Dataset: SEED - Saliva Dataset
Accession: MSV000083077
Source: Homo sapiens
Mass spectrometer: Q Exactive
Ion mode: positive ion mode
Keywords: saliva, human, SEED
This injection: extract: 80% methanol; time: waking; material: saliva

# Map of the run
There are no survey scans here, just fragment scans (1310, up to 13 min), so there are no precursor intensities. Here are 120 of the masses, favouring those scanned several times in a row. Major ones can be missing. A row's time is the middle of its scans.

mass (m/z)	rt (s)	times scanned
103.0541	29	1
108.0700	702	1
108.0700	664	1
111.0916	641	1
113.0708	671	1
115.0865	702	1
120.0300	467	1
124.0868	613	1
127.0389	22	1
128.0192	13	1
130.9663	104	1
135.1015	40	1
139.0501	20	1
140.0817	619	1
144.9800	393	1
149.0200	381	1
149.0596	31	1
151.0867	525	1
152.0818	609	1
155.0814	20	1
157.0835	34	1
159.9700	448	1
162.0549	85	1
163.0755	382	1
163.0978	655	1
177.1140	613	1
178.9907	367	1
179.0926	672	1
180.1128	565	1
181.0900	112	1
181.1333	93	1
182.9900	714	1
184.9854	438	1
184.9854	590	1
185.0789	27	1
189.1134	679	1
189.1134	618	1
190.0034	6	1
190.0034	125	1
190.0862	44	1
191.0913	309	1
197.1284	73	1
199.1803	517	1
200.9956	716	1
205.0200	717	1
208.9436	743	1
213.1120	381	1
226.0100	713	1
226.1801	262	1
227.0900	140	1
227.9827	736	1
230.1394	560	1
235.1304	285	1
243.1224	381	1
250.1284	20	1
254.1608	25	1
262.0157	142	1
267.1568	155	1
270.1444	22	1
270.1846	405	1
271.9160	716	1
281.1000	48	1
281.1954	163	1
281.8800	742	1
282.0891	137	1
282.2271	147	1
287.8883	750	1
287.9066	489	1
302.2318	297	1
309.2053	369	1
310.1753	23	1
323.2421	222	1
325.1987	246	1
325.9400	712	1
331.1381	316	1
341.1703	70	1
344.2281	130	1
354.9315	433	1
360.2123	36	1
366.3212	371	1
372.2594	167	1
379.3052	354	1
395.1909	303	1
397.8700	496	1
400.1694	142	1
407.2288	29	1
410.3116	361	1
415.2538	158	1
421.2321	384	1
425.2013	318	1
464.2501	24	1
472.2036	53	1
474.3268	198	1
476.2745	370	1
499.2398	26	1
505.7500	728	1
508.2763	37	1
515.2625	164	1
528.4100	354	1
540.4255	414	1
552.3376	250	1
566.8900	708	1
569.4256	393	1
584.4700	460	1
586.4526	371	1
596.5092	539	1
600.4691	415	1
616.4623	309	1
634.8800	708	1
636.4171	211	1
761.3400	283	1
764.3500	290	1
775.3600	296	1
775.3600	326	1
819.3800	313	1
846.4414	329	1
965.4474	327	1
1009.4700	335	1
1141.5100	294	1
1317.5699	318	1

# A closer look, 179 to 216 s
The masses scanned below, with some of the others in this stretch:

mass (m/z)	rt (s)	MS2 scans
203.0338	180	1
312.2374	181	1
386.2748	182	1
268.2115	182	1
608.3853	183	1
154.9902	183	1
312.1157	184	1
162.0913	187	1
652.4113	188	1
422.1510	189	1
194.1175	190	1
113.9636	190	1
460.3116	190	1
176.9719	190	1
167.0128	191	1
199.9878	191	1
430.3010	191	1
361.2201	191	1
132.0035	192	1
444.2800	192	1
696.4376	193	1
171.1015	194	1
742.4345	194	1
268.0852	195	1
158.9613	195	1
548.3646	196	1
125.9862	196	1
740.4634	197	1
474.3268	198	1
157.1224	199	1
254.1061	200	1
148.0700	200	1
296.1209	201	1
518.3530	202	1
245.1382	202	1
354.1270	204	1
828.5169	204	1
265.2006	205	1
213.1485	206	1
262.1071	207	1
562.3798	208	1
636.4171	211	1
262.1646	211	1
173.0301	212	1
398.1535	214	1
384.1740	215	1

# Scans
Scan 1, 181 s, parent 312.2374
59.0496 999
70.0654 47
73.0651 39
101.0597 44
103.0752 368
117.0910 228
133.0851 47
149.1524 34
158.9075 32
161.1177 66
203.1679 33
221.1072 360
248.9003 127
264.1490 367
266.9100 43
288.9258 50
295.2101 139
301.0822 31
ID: C14H34NO6+; most likely C14H30O6 as [M+NH4]+. No structure assigned. Class: Organooxygen compounds. A better scan would help confirm this.
Peak formulas, by exact mass: 161.1177 = C8H17O3+; 133.0851 = C6H13O3+; 117.0910 = C6H13O2+; 103.0752 = C5H11O2+; 101.0597 = C5H9O2+; 59.0496 = C3H7O+
Candidates for C14H30O6 [M+NH4]+, with the chance of each: 10% COCCOCCCOCCCOCCOCCOC (in silico); 3% COCCOCCCOCCOCCCOCCOC (in silico); 3% OCCCOCCCOCCCOCCOCCCO (in silico); 84% none of these

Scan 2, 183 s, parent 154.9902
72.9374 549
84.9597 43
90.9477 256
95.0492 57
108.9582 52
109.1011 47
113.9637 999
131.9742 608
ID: Likely inorganic or metal-containing ion.

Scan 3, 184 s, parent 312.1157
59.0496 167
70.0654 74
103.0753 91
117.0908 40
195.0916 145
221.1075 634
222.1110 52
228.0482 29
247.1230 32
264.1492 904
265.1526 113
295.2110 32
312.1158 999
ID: [M+H]+ of C17H17N3OS, probably 6-piperazin-1-ylbenzo[b][1,4]benzothiazepine 11-oxide, O=S1c2ccccc2N=C(N2CCNCC2)c2ccccc21.
Peak formulas, by exact mass: 312.1158 = C17H18N3OS+ precursor; 264.1492 = C17H18N3+ (loss of OS); 221.1075 = C15H13N2+ (loss of C2H5NOS); 195.0916 = C13H11N2+; 70.0654 = C4H8N+; 59.0496 = C3H7O+
Candidates for C17H17N3OS [M+H]+, with the chance of each: 75% 6-piperazin-1-ylbenzo[b][1,4]benzothiazepine 11-oxide, O=S1c2ccccc2N=C(N2CCNCC2)c2ccccc21; 25% none of these

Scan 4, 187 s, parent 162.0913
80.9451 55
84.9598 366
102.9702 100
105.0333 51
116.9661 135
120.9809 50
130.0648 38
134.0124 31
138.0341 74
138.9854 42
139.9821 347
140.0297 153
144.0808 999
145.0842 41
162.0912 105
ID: [M+H]+ of C10H11NO, probably Indole-3-ethanol, OCCc1c[nH]c2ccccc12.

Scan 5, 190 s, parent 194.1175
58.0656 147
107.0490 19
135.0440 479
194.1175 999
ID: [M]+ of C11H16NO2; best candidate, uncertain: (4-carboxyphenyl)methyl-trimethylazanium, C[N+](C)(C)Cc1ccc(C(=O)O)cc1.
Peak formulas, by exact mass: 194.1175 = C11H16NO2+ precursor; 135.0440 = C8H7O2+ (loss of C3H9N); 58.0656 = C3H8N+
Candidates for C11H16NO2 [M]+, with the chance of each: 57% (4-carboxyphenyl)methyl-trimethylazanium, C[N+](C)(C)Cc1ccc(C(=O)O)cc1; 6% (3-carboxyphenyl)methyl-trimethylazanium, C[N+](C)(C)Cc1cccc(C(=O)O)c1; 37% none of these

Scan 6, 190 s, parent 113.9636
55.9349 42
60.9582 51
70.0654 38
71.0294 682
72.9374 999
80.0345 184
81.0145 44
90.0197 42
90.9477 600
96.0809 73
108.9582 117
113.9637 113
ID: Probably not a sample metabolite as such: iron adduct ion, FeC2H4NO+.

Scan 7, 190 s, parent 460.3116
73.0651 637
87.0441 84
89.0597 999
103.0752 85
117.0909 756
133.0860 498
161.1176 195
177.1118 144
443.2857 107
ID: [M+NH4]+ of C20H42O10, probably PEG-10EO, CCOCCOCCOCCOCCOCCOCCOCCOCCOCCO.
Peak formulas, by exact mass: 443.2857 = C20H43O10+ (loss of NH3); 177.1118 = C8H17O4+; 161.1176 = C8H17O3+ from *CCOCCOCCOCC; 133.0860 = C6H13O3+; 117.0909 = C6H13O2+ from *CCOCCOCC; 103.0752 = C5H11O2+ from *COCCOCC; 89.0597 = C4H9O2+; 87.0441 = C4H7O2+; 73.0651 = C4H9O+ from *CCOCC
Candidates for C20H42O10 [M+NH4]+, with the chance of each: 74% PEG-10EO, CCOCCOCCOCCOCCOCCOCCOCCOCCOCCO; 26% none of these

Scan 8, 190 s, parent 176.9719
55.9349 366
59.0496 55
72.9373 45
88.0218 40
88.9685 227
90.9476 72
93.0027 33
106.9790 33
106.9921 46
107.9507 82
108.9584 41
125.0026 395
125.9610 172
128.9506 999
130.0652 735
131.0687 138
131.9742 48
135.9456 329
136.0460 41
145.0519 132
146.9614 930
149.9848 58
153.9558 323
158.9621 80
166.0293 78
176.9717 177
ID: Likely inorganic or metal-containing ion.

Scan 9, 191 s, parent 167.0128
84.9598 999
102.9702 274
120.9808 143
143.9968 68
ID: Likely inorganic or metal-containing ion.

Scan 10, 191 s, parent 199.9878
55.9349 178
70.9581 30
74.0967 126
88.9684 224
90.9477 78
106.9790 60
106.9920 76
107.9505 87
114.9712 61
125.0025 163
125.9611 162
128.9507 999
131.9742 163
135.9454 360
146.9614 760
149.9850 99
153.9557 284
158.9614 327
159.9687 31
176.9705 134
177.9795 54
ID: Likely inorganic or metal-containing ion.

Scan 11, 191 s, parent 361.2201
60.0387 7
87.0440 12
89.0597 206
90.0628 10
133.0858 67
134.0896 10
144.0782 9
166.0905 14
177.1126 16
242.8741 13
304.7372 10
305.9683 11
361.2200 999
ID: Best ion formula, uncertain: C16H34NaO7+. Another ion of the same compound would help confirm this.
Peak formulas, by exact mass: 361.2200 = C16H34NaO7+ precursor; 177.1126 = C8H17O4+; 133.0858 = C6H13O3+; 89.0597 = C4H9O2+; 87.0440 = C4H7O2+

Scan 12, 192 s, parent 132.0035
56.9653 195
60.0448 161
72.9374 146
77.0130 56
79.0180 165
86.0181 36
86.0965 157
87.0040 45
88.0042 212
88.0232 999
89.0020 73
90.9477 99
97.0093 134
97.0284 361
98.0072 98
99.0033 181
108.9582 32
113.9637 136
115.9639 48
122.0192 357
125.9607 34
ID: Unknown.

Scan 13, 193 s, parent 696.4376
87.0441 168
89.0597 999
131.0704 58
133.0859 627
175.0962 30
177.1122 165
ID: [M+NH4]+ of C30H62O16, probably HO-PEG15-OH, OCCOCCOCCOCCOCCOCCOCCOCCOCCOCCOCCOCCOCCOCCOCCO. Class: Organooxygen compounds.
Peak formulas, by exact mass: 177.1122 = C8H17O4+ from *CCOCCOCCOCCO; 133.0859 = C6H13O3+ from *CCOCCOCCO; 131.0704 = C6H11O3+; 89.0597 = C4H9O2+ from *CCOCCO; 87.0441 = C4H7O2+
Candidates for C30H62O16 [M+NH4]+, with the chance of each: 89% HO-PEG15-OH, OCCOCCOCCOCCOCCOCCOCCOCCOCCOCCOCCOCCOCCOCCOCCO; 11% none of these

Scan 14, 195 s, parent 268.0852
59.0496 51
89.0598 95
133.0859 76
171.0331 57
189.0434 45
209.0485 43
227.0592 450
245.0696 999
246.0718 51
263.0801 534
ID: By mass alone: 133.0859 C6H13O3+, 89.0598 C4H9O2+, 59.0496 C3H7O+.

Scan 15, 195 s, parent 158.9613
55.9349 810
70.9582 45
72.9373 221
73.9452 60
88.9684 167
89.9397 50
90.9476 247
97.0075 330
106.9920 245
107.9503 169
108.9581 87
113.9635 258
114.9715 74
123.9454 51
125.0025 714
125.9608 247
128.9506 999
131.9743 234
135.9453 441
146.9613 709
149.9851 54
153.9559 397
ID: Likely salt cluster ion.

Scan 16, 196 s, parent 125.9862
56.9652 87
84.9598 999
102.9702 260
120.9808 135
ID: Probably not a sample metabolite as such: calcium adduct ion, CaC3H4NO2+.

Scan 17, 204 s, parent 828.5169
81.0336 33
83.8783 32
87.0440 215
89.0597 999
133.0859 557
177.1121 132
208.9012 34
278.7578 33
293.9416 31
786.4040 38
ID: [M+NH4]+ of C36H74O19; best candidate, uncertain: OCCOCCOCCOCCOCCOCCOCCOCCOCCOCCOCCOCCOCCOCCOCCOCCOCCOCCO. Class: Organooxygen compounds.
Peak formulas, by exact mass: 177.1121 = C8H17O4+; 133.0859 = C6H13O3+; 89.0597 = C4H9O2+; 87.0440 = C4H7O2+
Candidates for C36H74O19 [M+NH4]+, with the chance of each: 69% OCCOCCOCCOCCOCCOCCOCCOCCOCCOCCOCCOCCOCCOCCOCCOCCOCCOCCO; 31% none of these

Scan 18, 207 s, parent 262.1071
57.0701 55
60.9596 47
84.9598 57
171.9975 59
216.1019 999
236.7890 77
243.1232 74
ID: Best ion formula, uncertain: C14H16NO4+.
Peak formulas, by exact mass: 216.1019 = C13H14NO2+ (loss of CH2O2); 57.0701 = C4H9+

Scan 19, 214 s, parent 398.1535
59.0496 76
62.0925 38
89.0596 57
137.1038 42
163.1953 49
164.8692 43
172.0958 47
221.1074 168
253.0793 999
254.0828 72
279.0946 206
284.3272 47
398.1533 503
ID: [M+H]+ of C21H23N3O3S, probably O=C(O)COCCN1CCN(C2=Nc3ccccc3Sc3ccccc32)CC1. Class: Benzothiazepines.
Peak formulas, by exact mass: 398.1533 = C21H24N3O3S+ precursor; 279.0946 = C17H15N2S+; 253.0793 = C15H13N2S+; 221.1074 = C15H13N2+; 59.0496 = C3H7O+
Candidates for C21H23N3O3S [M+H]+, with the chance of each: 72% O=C(O)COCCN1CCN(C2=Nc3ccccc3Sc3ccccc32)CC1; 28% none of these

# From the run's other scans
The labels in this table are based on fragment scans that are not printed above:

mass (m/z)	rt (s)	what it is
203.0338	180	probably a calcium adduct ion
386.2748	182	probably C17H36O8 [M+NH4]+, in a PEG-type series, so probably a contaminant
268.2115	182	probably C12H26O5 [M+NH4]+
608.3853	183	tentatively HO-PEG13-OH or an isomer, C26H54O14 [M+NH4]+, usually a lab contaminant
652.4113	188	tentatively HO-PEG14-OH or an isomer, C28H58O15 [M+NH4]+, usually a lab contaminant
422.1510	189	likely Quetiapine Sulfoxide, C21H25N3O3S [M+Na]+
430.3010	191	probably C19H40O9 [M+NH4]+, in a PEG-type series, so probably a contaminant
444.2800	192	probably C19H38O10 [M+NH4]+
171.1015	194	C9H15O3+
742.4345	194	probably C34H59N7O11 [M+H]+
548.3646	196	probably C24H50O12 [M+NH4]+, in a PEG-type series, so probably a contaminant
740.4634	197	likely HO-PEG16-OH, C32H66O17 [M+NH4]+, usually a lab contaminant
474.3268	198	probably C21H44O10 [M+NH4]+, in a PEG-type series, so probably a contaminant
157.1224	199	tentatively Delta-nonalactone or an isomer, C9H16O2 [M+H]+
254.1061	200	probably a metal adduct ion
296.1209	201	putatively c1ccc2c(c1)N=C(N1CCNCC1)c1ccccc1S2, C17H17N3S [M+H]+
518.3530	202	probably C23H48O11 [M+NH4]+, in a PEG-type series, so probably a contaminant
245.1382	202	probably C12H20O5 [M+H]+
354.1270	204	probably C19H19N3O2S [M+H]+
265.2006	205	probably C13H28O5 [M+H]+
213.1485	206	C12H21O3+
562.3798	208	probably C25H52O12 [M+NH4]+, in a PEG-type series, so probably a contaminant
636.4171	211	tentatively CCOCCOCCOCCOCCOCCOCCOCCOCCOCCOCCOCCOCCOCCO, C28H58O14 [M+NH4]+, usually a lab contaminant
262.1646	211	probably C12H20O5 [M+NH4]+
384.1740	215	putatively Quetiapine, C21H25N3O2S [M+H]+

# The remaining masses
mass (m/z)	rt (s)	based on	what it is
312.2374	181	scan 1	probably C14H30O6 [M+NH4]+
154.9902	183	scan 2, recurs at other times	probably an inorganic or metal-containing ion (perhaps background, or a peak's tail)
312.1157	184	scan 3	likely 6-piperazin-1-ylbenzo[b][1,4]benzothiazepine 11-oxide, C17H17N3OS [M+H]+
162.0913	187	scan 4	likely Indole-3-ethanol, C10H11NO [M+H]+
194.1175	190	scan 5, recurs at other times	tentatively (4-carboxyphenyl)methyl-trimethylazanium, C11H16NO2 [M]+, usually a lab contaminant (perhaps background, or a peak's tail)
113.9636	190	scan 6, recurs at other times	probably an iron adduct ion (perhaps background, or a peak's tail)
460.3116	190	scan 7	likely PEG-10EO, C20H42O10 [M+NH4]+, usually a lab contaminant
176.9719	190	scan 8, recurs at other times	probably an inorganic or metal-containing ion (perhaps background, or a peak's tail)
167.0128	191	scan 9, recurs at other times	probably an inorganic or metal-containing ion (perhaps background, or a peak's tail)
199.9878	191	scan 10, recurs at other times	probably an inorganic or metal-containing ion (perhaps background, or a peak's tail)
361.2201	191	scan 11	tentatively C16H34NaO7+
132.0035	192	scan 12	no label
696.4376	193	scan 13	likely HO-PEG15-OH, C30H62O16 [M+NH4]+, usually a lab contaminant
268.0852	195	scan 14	no label
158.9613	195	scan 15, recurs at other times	probably a salt cluster ion (perhaps background, or a peak's tail)
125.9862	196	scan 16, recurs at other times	probably a calcium adduct ion (perhaps background, or a peak's tail)
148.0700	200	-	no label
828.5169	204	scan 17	tentatively OCCOCCOCCOCCOCCOCCOCCOCCOCCOCCOCCOCCOCCOCCOCCOCCOCCOCCO, C36H74O19 [M+NH4]+, usually a lab contaminant
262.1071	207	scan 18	tentatively C14H16NO4+
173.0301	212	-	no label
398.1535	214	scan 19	likely O=C(O)COCCN1CCN(C2=Nc3ccccc3Sc3ccccc32)CC1, C21H23N3O3S [M+H]+